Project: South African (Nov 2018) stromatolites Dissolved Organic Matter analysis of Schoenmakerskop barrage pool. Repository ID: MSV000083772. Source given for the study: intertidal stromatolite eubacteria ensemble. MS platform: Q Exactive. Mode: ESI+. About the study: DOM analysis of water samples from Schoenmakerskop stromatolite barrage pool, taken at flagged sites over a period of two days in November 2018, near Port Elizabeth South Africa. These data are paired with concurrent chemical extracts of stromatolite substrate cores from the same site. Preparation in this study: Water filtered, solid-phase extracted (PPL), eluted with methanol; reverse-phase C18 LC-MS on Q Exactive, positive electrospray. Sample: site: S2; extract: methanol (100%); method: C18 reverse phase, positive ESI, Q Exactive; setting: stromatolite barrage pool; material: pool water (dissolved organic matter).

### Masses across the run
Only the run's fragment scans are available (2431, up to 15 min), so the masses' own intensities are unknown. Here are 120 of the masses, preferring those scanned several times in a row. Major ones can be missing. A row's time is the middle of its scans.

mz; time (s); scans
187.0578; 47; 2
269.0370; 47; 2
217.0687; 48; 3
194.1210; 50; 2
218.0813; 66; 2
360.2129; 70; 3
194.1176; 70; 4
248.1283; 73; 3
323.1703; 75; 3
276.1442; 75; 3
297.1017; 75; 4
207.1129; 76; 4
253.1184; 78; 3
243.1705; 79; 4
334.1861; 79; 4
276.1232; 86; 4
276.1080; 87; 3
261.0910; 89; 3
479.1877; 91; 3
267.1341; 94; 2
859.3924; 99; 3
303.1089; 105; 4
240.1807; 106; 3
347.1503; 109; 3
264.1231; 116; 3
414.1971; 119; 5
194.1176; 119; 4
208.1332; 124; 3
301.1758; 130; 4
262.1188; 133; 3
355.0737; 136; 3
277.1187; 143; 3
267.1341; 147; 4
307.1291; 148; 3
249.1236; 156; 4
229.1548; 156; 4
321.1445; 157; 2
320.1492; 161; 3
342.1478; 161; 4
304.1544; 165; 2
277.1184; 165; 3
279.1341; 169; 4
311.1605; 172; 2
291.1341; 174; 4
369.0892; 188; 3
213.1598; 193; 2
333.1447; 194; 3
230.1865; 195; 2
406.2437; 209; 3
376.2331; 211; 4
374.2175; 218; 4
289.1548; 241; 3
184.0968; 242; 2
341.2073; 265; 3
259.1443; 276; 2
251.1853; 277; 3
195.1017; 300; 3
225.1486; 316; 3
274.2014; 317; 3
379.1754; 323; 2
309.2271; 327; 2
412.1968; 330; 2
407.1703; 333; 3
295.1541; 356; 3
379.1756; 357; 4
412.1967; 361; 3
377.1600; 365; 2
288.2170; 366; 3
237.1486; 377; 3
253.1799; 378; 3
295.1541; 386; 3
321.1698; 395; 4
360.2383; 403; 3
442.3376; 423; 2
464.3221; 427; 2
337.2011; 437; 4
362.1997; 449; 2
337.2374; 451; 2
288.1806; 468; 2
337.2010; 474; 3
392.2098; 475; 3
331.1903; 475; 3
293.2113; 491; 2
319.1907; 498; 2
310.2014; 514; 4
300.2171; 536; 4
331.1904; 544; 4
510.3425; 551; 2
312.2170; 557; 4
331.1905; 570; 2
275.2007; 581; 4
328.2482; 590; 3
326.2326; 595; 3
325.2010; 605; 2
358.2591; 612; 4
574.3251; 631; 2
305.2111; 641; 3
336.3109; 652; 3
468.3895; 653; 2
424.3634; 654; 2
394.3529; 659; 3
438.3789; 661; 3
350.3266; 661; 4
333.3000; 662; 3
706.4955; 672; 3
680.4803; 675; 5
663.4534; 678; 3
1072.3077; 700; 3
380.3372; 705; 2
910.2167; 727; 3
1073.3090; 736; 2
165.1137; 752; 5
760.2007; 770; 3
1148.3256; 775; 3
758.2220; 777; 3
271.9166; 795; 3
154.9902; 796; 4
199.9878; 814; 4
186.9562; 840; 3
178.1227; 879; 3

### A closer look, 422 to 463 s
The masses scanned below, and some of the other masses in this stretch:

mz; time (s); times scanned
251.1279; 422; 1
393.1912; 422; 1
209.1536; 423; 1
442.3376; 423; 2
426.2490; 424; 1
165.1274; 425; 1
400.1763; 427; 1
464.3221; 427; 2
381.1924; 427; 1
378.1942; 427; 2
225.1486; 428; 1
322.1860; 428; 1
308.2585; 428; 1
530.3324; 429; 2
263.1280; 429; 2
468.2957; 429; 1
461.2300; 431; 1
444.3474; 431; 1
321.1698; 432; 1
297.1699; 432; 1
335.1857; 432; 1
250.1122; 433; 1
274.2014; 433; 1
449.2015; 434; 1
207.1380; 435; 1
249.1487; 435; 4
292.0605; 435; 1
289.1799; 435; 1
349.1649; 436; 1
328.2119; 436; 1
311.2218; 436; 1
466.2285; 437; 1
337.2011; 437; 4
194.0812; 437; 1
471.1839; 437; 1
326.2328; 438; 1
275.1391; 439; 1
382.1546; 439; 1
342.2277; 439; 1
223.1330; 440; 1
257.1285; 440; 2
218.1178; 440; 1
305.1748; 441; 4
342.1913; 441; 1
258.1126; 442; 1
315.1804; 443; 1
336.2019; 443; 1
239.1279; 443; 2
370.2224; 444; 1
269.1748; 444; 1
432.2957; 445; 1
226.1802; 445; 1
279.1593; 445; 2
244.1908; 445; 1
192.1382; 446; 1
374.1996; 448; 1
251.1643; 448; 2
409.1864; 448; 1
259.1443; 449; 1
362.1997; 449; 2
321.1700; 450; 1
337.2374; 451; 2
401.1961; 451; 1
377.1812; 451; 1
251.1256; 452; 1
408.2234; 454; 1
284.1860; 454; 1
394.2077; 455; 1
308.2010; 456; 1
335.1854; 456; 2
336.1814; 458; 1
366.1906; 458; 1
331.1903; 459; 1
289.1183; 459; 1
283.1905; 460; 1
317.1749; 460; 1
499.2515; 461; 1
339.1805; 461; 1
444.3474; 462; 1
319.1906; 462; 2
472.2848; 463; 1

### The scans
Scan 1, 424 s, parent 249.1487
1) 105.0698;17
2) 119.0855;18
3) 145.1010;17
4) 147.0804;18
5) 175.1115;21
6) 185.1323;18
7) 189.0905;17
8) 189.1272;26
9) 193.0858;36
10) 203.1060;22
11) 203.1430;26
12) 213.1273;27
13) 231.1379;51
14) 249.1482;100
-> Ion formula C15H21O3+; adduct and structure open.
Annotated peaks: 105.0698: C8H9+; 119.0855: C9H11+; 145.1010: C11H13+; 147.0804: C10H11O+; 175.1115: C12H15O+; 185.1323: C14H17+; 189.0905: C12H13O2+; 189.1272: C13H17O+; 193.0858: C11H13O3+; 203.1060: C13H15O2+; 203.1430: C14H19O+; 213.1273: C15H17O+; 231.1379: C15H19O2+; 249.1482: C15H21O3+ precursor

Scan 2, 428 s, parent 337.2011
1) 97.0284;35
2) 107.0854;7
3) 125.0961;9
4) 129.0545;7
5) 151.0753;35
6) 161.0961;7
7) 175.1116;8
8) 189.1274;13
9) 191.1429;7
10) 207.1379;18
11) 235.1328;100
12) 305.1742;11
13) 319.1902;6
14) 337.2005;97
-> Ion formula C19H29O5+; adduct and structure open.
Annotated peaks: 97.0284: C5H5O2+; 107.0854: C8H11+; 125.0961: C8H13O+; 129.0545: C6H9O3+; 151.0753: C9H11O2+; 161.0961: C11H13O+; 175.1116: C12H15O+; 189.1274: C13H17O+; 191.1429: C13H19O+; 207.1379: C13H19O2+; 235.1328: C14H19O3+; 305.1742: C18H25O4+; 319.1902: C19H27O4+; 337.2005: C19H29O5+ precursor

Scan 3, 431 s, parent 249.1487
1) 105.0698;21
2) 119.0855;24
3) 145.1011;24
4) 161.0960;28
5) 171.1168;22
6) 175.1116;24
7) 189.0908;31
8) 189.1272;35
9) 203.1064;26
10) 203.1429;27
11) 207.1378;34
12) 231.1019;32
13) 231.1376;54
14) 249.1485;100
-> Ion formula C15H21O3+; adduct and structure open.
Annotated peaks: 105.0698: C8H9+; 119.0855: C9H11+; 145.1011: C11H13+; 161.0960: C11H13O+; 171.1168: C13H15+; 175.1116: C12H15O+; 189.0908: C12H13O2+; 189.1272: C13H17O+; 203.1064: C13H15O2+; 203.1429: C14H19O+; 207.1378: C13H19O2+; 231.1376: C15H19O2+; 249.1485: C15H21O3+ precursor

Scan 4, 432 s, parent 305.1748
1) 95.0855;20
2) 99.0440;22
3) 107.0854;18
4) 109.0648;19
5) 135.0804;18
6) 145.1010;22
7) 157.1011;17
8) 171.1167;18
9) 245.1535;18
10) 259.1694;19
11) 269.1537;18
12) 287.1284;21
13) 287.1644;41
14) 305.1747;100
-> Ion formula C18H25O4+; adduct and structure open.
Annotated peaks: 95.0855: C7H11+; 99.0440: C5H7O2+; 107.0854: C8H11+; 109.0648: C7H9O+; 135.0804: C9H11O+; 145.1010: C11H13+; 157.1011: C12H13+; 171.1167: C13H15+; 245.1535: C16H21O2+; 259.1694: C17H23O2+; 269.1537: C18H21O2+; 287.1644: C18H23O3+; 305.1747: C18H25O4+ precursor

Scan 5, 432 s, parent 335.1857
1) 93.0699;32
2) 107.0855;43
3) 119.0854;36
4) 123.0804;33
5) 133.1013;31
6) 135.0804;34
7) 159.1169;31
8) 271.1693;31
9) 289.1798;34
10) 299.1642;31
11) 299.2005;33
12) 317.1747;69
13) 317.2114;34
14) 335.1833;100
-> Ion formula C19H27O5+; adduct and structure open.
Annotated peaks: 93.0699: C7H9+; 107.0855: C8H11+; 119.0854: C9H11+; 123.0804: C8H11O+; 133.1013: C10H13+; 135.0804: C9H11O+; 159.1169: C12H15+; 271.1693: C18H23O2+; 289.1798: C18H25O3+; 299.1642: C19H23O3+; 317.1747: C19H25O4+; 335.1833: C19H27O5+ precursor

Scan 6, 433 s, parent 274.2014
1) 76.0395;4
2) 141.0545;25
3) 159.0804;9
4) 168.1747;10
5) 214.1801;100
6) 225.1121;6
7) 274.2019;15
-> Likely formula C14H27NO4 ([M+H]+, ion C14H28NO4+).
Possible structures for C14H27NO4 [M+H]+ (probability): CCCCCCCCCC(CC(=O)O)NCC(=O)O (in silico) 0.19; something else 0.81
Annotated peaks: 76.0395: C2H6NO2+; 141.0545: C7H9O3+; 168.1747: C11H22N+; 214.1801: C12H24NO2+; 274.2019: C14H28NO4+ precursor

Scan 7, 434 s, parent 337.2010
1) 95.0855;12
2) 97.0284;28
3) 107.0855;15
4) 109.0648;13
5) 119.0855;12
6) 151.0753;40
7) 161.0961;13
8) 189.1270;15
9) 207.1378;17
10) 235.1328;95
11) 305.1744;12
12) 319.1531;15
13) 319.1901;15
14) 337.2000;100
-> Ion formula C19H29O5+; adduct and structure open.
Annotated peaks: 95.0855: C7H11+; 97.0284: C5H5O2+; 107.0855: C8H11+; 109.0648: C7H9O+; 119.0855: C9H11+; 151.0753: C9H11O2+; 161.0961: C11H13O+; 189.1270: C13H17O+; 207.1378: C13H19O2+; 235.1328: C14H19O3+; 305.1744: C18H25O4+; 319.1901: C19H27O4+; 337.2000: C19H29O5+ precursor

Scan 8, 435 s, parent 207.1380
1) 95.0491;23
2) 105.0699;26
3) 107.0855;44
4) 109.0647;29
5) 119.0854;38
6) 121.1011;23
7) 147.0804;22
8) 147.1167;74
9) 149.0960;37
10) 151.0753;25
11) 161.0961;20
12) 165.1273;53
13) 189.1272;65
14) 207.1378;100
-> Ion formula C13H19O2+; adduct and structure open.
Annotated peaks: 95.0491: C6H7O+; 105.0699: C8H9+; 107.0855: C8H11+; 109.0647: C7H9O+; 119.0854: C9H11+; 147.0804: C10H11O+; 147.1167: C11H15+; 149.0960: C10H13O+; 151.0753: C9H11O2+; 161.0961: C11H13O+; 165.1273: C11H17O+; 189.1272: C13H17O+; 207.1378: C13H19O2+ precursor

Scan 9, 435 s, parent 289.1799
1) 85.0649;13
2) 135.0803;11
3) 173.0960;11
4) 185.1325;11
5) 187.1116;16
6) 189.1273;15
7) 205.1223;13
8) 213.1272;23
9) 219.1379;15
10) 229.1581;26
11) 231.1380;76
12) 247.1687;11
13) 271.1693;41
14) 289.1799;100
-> Ion formula C18H25O3+; adduct and structure open.
Annotated peaks: 85.0649: C5H9O+; 135.0803: C9H11O+; 173.0960: C12H13O+; 185.1325: C14H17+; 187.1116: C13H15O+; 189.1273: C13H17O+; 205.1223: C13H17O2+; 213.1272: C15H17O+; 219.1379: C14H19O2+; 229.1581: C16H21O+; 231.1380: C15H19O2+; 247.1687: C16H23O2+; 271.1693: C18H23O2+; 289.1799: C18H25O3+ precursor

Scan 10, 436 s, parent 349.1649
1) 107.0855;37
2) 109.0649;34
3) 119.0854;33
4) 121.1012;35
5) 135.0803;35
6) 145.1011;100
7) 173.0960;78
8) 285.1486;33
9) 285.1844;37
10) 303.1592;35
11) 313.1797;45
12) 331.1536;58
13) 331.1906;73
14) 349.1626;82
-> Ion formula C19H25O6+; adduct and structure open.
Annotated peaks: 107.0855: C8H11+; 109.0649: C7H9O+; 119.0854: C9H11+; 135.0803: C9H11O+; 145.1011: C11H13+; 173.0960: C12H13O+; 285.1486: C18H21O3+; 303.1592: C18H23O4+; 331.1536: C19H23O5+; 349.1626: C19H25O6+ precursor

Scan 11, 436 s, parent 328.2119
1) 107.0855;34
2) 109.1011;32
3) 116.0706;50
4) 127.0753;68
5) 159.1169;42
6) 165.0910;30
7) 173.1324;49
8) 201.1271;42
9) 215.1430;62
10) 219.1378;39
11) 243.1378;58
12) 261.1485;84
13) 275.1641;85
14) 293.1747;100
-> Ion formula C17H30NO5+; adduct and structure open.
Annotated peaks: 107.0855: C8H11+; 109.1011: C8H13+; 127.0753: C7H11O2+; 159.1169: C12H15+; 165.0910: C10H13O2+; 173.1324: C13H17+; 201.1271: C14H17O+; 215.1430: C15H19O+; 219.1378: C14H19O2+; 243.1378: C16H19O2+; 261.1485: C16H21O3+; 275.1641: C17H23O3+; 293.1747: C17H25O4+

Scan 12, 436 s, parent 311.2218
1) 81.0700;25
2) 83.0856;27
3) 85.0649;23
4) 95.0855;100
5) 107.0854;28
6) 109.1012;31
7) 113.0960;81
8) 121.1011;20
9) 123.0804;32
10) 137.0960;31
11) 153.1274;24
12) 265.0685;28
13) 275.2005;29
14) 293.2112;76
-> Ion formula C18H31O4+; adduct and structure open.
Annotated peaks: 81.0700: C6H9+; 83.0856: C6H11+; 85.0649: C5H9O+; 95.0855: C7H11+; 107.0854: C8H11+; 109.1012: C8H13+; 113.0960: C7H13O+; 123.0804: C8H11O+; 137.0960: C9H13O+; 153.1274: C10H17O+; 275.2005: C18H27O2+; 293.2112: C18H29O3+

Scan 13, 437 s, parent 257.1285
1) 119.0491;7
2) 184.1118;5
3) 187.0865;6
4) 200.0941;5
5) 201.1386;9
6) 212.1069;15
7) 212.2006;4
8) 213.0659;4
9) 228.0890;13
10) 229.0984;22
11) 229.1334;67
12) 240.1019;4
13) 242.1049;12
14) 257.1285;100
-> Ion formula C15H17N2O2+; adduct and structure open.
Annotated peaks: 119.0491: C8H7O+; 184.1118: C13H14N+; 187.0865: C11H11N2O+; 201.1386: C13H17N2+; 212.1069: C14H14NO+; 213.0659: C12H9N2O2+; 228.0890: C13H12N2O2+•; 229.1334: C14H17N2O+; 240.1019: C15H14NO2+; 242.1049: C14H14N2O2+•; 257.1285: C15H17N2O2+ precursor

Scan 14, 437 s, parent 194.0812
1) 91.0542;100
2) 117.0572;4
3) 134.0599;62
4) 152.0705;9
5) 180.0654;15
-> Likely formula C10H11NO3 ([M+H]+, ion C10H12NO3+).
Annotated peaks: 91.0542: C7H7+; 134.0599: C8H8NO+; 152.0705: C8H10NO2+; 180.0654: C9H10NO3+

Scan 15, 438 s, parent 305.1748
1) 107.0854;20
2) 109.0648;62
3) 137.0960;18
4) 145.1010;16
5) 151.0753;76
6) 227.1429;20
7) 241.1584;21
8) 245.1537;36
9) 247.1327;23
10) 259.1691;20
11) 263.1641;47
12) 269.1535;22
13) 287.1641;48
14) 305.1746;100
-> Ion formula C18H25O4+; adduct and structure open.
Annotated peaks: 107.0854: C8H11+; 109.0648: C7H9O+; 137.0960: C9H13O+; 145.1010: C11H13+; 151.0753: C9H11O2+; 227.1429: C16H19O+; 241.1584: C17H21O+; 245.1537: C16H21O2+; 247.1327: C15H19O3+; 259.1691: C17H23O2+; 263.1641: C16H23O3+; 269.1535: C18H21O2+; 287.1641: C18H23O3+; 305.1746: C18H25O4+ precursor

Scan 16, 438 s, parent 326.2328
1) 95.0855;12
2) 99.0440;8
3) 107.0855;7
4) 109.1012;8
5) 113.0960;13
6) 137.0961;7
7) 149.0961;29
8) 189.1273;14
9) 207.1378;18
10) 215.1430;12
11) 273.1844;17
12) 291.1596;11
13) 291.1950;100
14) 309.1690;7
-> Likely formula C18H28O4 ([M+NH4]+, ion C18H32NO4+).
Annotated peaks: 95.0855: C7H11+; 99.0440: C5H7O2+; 107.0855: C8H11+; 109.1012: C8H13+; 113.0960: C7H13O+; 137.0961: C9H13O+; 149.0961: C10H13O+; 207.1378: C13H19O2+; 215.1430: C15H19O+; 273.1844: C18H25O2+; 291.1950: C18H27O3+

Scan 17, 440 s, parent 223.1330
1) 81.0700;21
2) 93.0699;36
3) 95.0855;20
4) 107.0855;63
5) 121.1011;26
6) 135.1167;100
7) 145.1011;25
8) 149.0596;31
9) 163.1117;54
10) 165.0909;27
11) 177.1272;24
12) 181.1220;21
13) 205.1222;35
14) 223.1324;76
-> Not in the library, but it fragments like Terrecyclic Acid (C=C1C(=O)CC2C3CCC(C(=O)O)C12CC3(C)C) offset by -26.0157 = -C2H2. Formula C13H18O3, [M+H]+. The link is tentative.
Annotated peaks: 81.0700: C6H9+; 93.0699: C7H9+; 95.0855: C7H11+; 107.0855: C8H11+; 135.1167: C10H15+; 145.1011: C11H13+; 149.0596: C9H9O2+; 163.1117: C11H15O+; 165.0909: C10H13O2+; 177.1272: C12H17O+; 181.1220: C11H17O2+; 205.1222: C13H17O2+; 223.1324: C13H19O3+ precursor

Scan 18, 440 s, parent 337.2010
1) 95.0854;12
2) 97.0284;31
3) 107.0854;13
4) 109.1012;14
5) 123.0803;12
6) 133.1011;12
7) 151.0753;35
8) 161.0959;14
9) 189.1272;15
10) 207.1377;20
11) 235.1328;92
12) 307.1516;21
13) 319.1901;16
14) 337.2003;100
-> Ion formula C19H29O5+; adduct and structure open.
Annotated peaks: 95.0854: C7H11+; 97.0284: C5H5O2+; 107.0854: C8H11+; 109.1012: C8H13+; 123.0803: C8H11O+; 133.1011: C10H13+; 151.0753: C9H11O2+; 161.0959: C11H13O+; 189.1272: C13H17O+; 207.1377: C13H19O2+; 235.1328: C14H19O3+; 319.1901: C19H27O4+; 337.2003: C19H29O5+ precursor

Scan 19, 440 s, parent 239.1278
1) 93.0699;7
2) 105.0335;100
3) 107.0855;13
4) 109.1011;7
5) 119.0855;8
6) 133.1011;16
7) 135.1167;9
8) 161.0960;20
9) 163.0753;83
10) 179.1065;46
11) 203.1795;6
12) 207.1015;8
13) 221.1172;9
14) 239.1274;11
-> Likely formula C13H18O4 ([M+H]+, ion C13H19O4+).
Annotated peaks: 93.0699: C7H9+; 105.0335: C7H5O+; 107.0855: C8H11+; 109.1011: C8H13+; 119.0855: C9H11+; 133.1011: C10H13+; 135.1167: C10H15+; 161.0960: C11H13O+; 163.0753: C10H11O2+; 179.1065: C11H15O2+; 207.1015: C12H15O3+; 221.1172: C13H17O3+; 239.1274: C13H19O4+ precursor

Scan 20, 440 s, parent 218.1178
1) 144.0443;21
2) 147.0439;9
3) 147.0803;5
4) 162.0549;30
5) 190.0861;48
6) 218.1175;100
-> Ion formula C13H16NO2+; adduct and structure open.
Annotated peaks: 144.0443: C9H6NO+; 147.0439: C9H7O2+; 147.0803: C10H11O+; 162.0549: C9H8NO2+; 190.0861: C11H12NO2+; 218.1175: C13H16NO2+ precursor

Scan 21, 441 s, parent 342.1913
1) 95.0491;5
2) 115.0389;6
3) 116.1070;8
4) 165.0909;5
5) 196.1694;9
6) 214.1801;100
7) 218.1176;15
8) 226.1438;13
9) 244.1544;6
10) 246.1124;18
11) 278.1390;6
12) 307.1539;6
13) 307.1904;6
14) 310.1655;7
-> Ion formula C17H28NO6+; adduct and structure open.
Annotated peaks: 95.0491: C6H7O+; 115.0389: C5H7O3+; 165.0909: C10H13O2+; 196.1694: C12H22NO+; 214.1801: C12H24NO2+; 226.1438: C12H20NO3+; 244.1544: C12H22NO4+; 246.1124: C14H16NO3+; 278.1390: C15H20NO4+; 307.1539: C17H23O5+; 310.1655: C16H24NO5+

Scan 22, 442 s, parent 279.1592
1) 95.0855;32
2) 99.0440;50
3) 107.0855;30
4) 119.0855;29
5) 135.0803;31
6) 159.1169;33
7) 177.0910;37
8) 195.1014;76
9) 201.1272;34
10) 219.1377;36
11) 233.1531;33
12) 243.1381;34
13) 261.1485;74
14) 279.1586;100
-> Ion formula C16H23O4+; adduct and structure open.
Annotated peaks: 95.0855: C7H11+; 99.0440: C5H7O2+; 107.0855: C8H11+; 119.0855: C9H11+; 135.0803: C9H11O+; 159.1169: C12H15+; 177.0910: C11H13O2+; 195.1014: C11H15O3+; 201.1272: C14H17O+; 219.1377: C14H19O2+; 233.1531: C15H21O2+; 243.1381: C16H19O2+; 261.1485: C16H21O3+; 279.1586: C16H23O4+ precursor

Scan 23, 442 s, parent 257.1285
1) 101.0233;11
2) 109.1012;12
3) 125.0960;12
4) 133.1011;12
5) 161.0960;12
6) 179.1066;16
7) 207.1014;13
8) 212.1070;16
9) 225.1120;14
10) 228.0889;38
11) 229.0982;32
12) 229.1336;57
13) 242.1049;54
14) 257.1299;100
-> Ion formula C15H17N2O2+; adduct and structure open. Possibly formed in the source.
Annotated peaks: 109.1012: C8H13+; 125.0960: C8H13O+; 133.1011: C10H13+; 161.0960: C11H13O+; 179.1066: C11H15O2+; 212.1070: C14H14NO+; 228.0889: C13H12N2O2+•; 229.1336: C14H17N2O+; 242.1049: C14H14N2O2+•; 257.1299: C15H17N2O2+ precursor

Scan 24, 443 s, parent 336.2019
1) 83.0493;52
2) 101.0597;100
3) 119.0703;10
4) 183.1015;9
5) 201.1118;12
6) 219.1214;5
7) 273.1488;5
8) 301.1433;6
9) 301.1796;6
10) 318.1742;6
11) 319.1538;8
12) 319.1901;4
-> Likely formula C15H26O7 ([M+NH4]+, ion C15H30NO7+).
Annotated peaks: 83.0493: C5H7O+; 101.0597: C5H9O2+; 119.0703: C5H11O3+; 183.1015: C10H15O3+; 201.1118: C10H17O4+

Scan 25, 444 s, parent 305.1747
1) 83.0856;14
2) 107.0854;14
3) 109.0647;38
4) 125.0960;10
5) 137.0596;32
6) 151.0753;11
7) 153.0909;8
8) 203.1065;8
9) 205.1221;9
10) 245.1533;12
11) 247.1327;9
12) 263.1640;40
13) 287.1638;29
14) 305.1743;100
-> Ion formula C18H25O4+; adduct and structure open.
Annotated peaks: 83.0856: C6H11+; 107.0854: C8H11+; 109.0647: C7H9O+; 125.0960: C8H13O+; 137.0596: C8H9O2+; 151.0753: C9H11O2+; 153.0909: C9H13O2+; 203.1065: C13H15O2+; 205.1221: C13H17O2+; 245.1533: C16H21O2+; 247.1327: C15H19O3+; 263.1640: C16H23O3+; 287.1638: C18H23O3+; 305.1743: C18H25O4+ precursor

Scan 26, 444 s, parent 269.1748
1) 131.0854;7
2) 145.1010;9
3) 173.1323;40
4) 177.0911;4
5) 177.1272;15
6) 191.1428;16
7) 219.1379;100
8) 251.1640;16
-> Likely formula C15H24O4 ([M+H]+, ion C15H25O4+).
Annotated peaks: 131.0854: C10H11+; 145.1010: C11H13+; 173.1323: C13H17+; 177.1272: C12H17O+; 191.1428: C13H19O+; 219.1379: C14H19O2+; 251.1640: C15H23O3+

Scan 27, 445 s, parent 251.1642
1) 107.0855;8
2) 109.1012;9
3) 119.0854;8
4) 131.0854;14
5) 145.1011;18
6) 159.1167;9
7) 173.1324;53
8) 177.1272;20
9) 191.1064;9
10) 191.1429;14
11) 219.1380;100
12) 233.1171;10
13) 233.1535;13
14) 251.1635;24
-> Ion formula C15H23O3+; adduct and structure open.
Annotated peaks: 107.0855: C8H11+; 109.1012: C8H13+; 119.0854: C9H11+; 131.0854: C10H11+; 145.1011: C11H13+; 159.1167: C12H15+; 173.1324: C13H17+; 177.1272: C12H17O+; 191.1064: C12H15O2+; 191.1429: C13H19O+; 219.1380: C14H19O2+; 233.1535: C15H21O2+; 251.1635: C15H23O3+ precursor

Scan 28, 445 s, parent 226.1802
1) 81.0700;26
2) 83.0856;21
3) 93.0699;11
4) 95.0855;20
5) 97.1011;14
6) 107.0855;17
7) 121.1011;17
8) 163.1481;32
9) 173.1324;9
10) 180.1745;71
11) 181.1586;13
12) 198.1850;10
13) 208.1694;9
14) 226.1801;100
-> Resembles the [M+H-H2O]+ spectrum of Brassylic acid (O=C(O)CCCCCCCCCCCC(=O)O, m/z 227.1642); the precursor differs by +HN -O. That gives C13H24NO2+. The link is tentative.
Annotated peaks: 81.0700: C6H9+; 83.0856: C6H11+; 93.0699: C7H9+; 95.0855: C7H11+; 97.1011: C7H13+; 107.0855: C8H11+; 163.1481: C12H19+; 173.1324: C13H17+; 180.1745: C12H22N+; 181.1586: C12H21O+; 208.1694: C13H22NO+; 226.1801: C13H24NO2+ precursor

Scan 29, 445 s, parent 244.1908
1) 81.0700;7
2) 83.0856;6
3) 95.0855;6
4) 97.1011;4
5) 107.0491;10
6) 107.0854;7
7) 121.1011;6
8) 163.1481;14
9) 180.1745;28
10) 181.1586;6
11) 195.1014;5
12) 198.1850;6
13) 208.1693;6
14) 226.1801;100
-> Likely formula C13H25NO3 ([M+H]+, ion C13H26NO3+).
Possible structures for C13H25NO3 [M+H]+ (probability): 13-amino-13-oxotridecanoic acid, NC(=O)CCCCCCCCCCCC(=O)O (in silico) 0.21; something else 0.79
Annotated peaks: 81.0700: C6H9+; 83.0856: C6H11+; 95.0855: C7H11+; 97.1011: C7H13+; 107.0491: C7H7O+; 107.0854: C8H11+; 163.1481: C12H19+; 180.1745: C12H22N+; 181.1586: C12H21O+; 198.1850: C12H24NO+; 208.1693: C13H22NO+; 226.1801: C13H24NO2+

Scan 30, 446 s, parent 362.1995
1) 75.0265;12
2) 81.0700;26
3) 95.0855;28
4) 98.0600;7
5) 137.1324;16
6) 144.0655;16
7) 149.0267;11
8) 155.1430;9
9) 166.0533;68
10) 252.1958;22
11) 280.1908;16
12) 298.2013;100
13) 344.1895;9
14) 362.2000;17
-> Best ion formula, uncertain: C17H32NO5S+.
Annotated peaks: 75.0265: C3H7S+; 81.0700: C6H9+; 95.0855: C7H11+; 98.0600: C5H8NO+; 137.1324: C10H17+; 144.0655: C6H10NO3+; 149.0267: C5H9O3S+; 155.1430: C10H19O+; 166.0533: C5H12NO3S+; 252.1958: C15H26NO2+; 280.1908: C16H26NO3+; 298.2013: C16H28NO4+; 344.1895: C17H30NO4S+; 362.2000: C17H32NO5S+ precursor

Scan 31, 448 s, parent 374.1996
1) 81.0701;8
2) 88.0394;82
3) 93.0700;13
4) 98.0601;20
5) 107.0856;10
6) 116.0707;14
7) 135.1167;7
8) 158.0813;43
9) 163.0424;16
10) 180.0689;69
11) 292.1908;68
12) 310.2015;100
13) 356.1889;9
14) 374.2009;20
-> Best ion formula, uncertain: C18H32NO5S+.
Annotated peaks: 81.0701: C6H9+; 88.0394: C3H6NO2+; 93.0700: C7H9+; 98.0601: C5H8NO+; 107.0856: C8H11+; 116.0707: C5H10NO2+; 135.1167: C10H15+; 158.0813: C7H12NO3+; 163.0424: C6H11O3S+; 180.0689: C6H14NO3S+; 292.1908: C17H26NO3+; 310.2015: C17H28NO4+; 356.1889: C18H30NO4S+; 374.2009: C18H32NO5S+ precursor

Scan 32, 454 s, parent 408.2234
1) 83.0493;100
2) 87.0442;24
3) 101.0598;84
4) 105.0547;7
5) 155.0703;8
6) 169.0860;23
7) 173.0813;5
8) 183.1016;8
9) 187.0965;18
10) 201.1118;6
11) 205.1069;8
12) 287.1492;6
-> Likely formula C18H30O9 ([M+NH4]+, ion C18H34NO9+).
Annotated peaks: 83.0493: C5H7O+; 87.0442: C4H7O2+; 101.0598: C5H9O2+; 105.0547: C4H9O3+; 155.0703: C8H11O3+; 169.0860: C9H13O3+; 173.0813: C8H13O4+; 183.1016: C10H15O3+; 187.0965: C9H15O4+; 201.1118: C10H17O4+; 205.1069: C9H17O5+; 287.1492: C14H23O6+

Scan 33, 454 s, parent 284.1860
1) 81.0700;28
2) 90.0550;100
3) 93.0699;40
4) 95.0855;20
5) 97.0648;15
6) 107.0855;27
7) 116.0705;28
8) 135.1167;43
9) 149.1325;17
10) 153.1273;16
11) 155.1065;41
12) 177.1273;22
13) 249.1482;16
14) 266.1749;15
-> Ion formula C15H26NO4+; adduct and structure open.
Annotated peaks: 81.0700: C6H9+; 90.0550: C3H8NO2+; 93.0699: C7H9+; 95.0855: C7H11+; 97.0648: C6H9O+; 107.0855: C8H11+; 116.0705: C5H10NO2+; 135.1167: C10H15+; 149.1325: C11H17+; 153.1273: C10H17O+; 155.1065: C9H15O2+; 177.1273: C12H17O+; 249.1482: C15H21O3+; 266.1749: C15H24NO3+

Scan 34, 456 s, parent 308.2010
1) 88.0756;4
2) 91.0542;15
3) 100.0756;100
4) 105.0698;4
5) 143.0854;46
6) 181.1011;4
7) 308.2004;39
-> Ion formula C21H26NO+; adduct and structure open.
Possible structures for C21H27NO2 [M+H-H2O]+ (probability): CCC(=O)N(C)CC(C)C(O)(Cc1ccccc1)c1ccccc1 0.04; 3-methyl-4-morpholin-4-yl-1,2-diphenylbutan-2-ol, CC(CN1CCOCC1)C(O)(Cc1ccccc1)c1ccccc1 0.03; Norpropoxyphene, CCC(=O)OC(Cc1ccccc1)(c1ccccc1)C(C)CNC 0.03; something else 0.90
Annotated peaks: 88.0756: C4H10NO+; 91.0542: C7H7+; 100.0756: C5H10NO+; 105.0698: C8H9+; 143.0854: C11H11+; 181.1011: C14H13+; 308.2004: C21H26NO+ precursor

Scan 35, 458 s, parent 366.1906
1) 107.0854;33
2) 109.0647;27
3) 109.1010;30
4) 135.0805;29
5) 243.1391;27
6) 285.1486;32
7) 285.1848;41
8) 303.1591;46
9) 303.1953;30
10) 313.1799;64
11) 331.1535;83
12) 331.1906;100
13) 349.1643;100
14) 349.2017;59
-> Likely formula C19H24O6 ([M+NH4]+, ion C19H28NO6+). A better scan would help confirm this.
Annotated peaks: 107.0854: C8H11+; 109.0647: C7H9O+; 109.1010: C8H13+; 135.0805: C9H11O+; 285.1486: C18H21O3+; 303.1591: C18H23O4+; 331.1535: C19H23O5+; 349.1643: C19H25O6+

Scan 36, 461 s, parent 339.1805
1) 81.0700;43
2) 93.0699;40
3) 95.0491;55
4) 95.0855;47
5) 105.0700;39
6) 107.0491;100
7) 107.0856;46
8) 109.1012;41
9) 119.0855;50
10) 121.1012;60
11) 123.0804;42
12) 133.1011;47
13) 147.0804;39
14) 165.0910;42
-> Best ion formula, uncertain: C18H27O6+.
Annotated peaks: 81.0700: C6H9+; 93.0699: C7H9+; 95.0491: C6H7O+; 95.0855: C7H11+; 105.0700: C8H9+; 107.0491: C7H7O+; 107.0856: C8H11+; 109.1012: C8H13+; 119.0855: C9H11+; 123.0804: C8H11O+; 133.1011: C10H13+; 147.0804: C10H11O+; 165.0910: C10H13O2+

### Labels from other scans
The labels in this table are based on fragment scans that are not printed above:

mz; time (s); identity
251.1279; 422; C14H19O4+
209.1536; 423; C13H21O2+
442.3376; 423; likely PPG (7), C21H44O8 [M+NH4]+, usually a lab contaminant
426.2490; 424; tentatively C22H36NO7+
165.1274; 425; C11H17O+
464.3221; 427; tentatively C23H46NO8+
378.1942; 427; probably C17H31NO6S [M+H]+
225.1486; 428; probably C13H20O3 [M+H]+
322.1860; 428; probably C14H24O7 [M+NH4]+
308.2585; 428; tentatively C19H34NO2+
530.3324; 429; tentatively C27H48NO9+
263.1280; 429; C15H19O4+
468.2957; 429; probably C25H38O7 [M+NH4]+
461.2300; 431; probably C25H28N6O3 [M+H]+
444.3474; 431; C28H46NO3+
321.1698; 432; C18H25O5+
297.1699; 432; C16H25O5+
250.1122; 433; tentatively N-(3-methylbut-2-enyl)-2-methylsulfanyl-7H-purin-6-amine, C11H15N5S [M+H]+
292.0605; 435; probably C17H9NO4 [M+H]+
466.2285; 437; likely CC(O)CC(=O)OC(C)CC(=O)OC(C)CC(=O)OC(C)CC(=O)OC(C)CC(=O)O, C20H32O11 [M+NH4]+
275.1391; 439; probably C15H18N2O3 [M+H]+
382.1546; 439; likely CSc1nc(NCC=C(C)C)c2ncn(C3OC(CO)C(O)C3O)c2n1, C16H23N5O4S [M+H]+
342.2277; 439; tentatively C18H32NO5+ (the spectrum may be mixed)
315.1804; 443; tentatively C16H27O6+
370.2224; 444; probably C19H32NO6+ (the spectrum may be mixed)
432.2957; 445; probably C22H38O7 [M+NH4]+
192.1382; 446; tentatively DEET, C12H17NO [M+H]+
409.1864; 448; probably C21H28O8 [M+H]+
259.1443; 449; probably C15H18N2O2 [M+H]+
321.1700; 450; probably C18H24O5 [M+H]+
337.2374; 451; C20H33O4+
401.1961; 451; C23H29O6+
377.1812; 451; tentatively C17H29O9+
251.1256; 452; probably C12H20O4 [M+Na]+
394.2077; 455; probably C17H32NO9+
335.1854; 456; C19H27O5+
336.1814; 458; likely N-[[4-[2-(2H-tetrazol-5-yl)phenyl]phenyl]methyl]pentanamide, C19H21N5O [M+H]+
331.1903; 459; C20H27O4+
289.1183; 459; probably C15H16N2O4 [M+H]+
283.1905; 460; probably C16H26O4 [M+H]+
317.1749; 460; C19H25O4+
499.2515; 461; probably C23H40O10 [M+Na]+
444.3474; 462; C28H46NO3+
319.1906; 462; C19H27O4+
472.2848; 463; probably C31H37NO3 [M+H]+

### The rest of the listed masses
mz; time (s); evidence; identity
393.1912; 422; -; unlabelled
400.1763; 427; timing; probably [M+Na]+ of the molecule that gives 378.1942 (C17H31NO6S)
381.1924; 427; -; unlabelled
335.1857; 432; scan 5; C19H27O5+
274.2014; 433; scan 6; probably C14H27NO4 [M+H]+
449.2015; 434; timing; probably [M+H]+ of the molecule that gives 466.2285 (C20H32O11)
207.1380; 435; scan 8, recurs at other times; C13H19O2+ (perhaps background, or a peak's tail)
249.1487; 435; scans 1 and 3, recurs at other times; C15H21O3+ (perhaps background, or a peak's tail)
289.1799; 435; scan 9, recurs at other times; C18H25O3+ (perhaps background, or a peak's tail)
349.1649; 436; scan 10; C19H25O6+
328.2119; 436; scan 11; C17H30NO5+
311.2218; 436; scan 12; C18H31O4+
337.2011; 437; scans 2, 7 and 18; C19H29O5+
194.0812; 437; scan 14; probably C10H11NO3 [M+H]+
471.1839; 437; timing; probably [M+Na]+ of the molecule that gives 466.2285 (C20H32O11)
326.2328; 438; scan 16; probably C18H28O4 [M+NH4]+
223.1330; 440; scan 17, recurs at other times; probably C13H18O3 [M+H]+ (perhaps background, or a peak's tail)
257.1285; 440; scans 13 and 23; C15H17N2O2+
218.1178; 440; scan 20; C13H16NO2+
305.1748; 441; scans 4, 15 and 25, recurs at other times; C18H25O4+ (perhaps background, or a peak's tail)
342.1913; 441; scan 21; C17H28NO6+
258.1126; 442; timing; probably [M+H-NH3]+ of the molecule that gives 275.1391 (C15H18N2O3)
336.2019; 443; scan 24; probably C15H26O7 [M+NH4]+
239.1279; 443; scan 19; probably C13H18O4 [M+H]+
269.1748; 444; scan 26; probably C15H24O4 [M+H]+
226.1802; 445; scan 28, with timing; probably [M+H-H2O]+ of the molecule that gives 244.1908 (C13H25NO3)
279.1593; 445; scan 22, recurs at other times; C16H23O4+ (perhaps background, or a peak's tail)
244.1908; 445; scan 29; probably C13H25NO3 [M+H]+
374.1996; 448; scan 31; tentatively C18H32NO5S+
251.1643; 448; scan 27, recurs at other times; C15H23O3+ (perhaps background, or a peak's tail)
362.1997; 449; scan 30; tentatively C17H32NO5S+
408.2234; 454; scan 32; probably C18H30O9 [M+NH4]+
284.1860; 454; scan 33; C15H26NO4+
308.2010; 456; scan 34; C21H26NO+
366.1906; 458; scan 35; probably C19H24O6 [M+NH4]+
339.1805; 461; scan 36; tentatively C18H27O6+

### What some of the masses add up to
- At 427 s, 2 masses probably come from one molecule, C17H31NO6S: 378.1942 [M+H]+ and 400.1763 [M+Na]+.
- At 437 s, 3 masses probably come from one molecule, likely CC(O)CC(=O)OC(C)CC(=O)OC(C)CC(=O)OC(C)CC(=O)OC(C)CC(=O)O (C20H32O11): 466.2285 [M+NH4]+, 449.2015 [M+H]+ and 471.1839 [M+Na]+.
- At 439 s, 2 masses probably come from one molecule, C15H18N2O3: 275.1391 [M+H]+ and 258.1126 [M+H-NH3]+.
- At 445 s, 2 masses probably come from one molecule, C13H25NO3: 244.1908 [M+H]+ and 226.1802 [M+H-H2O]+.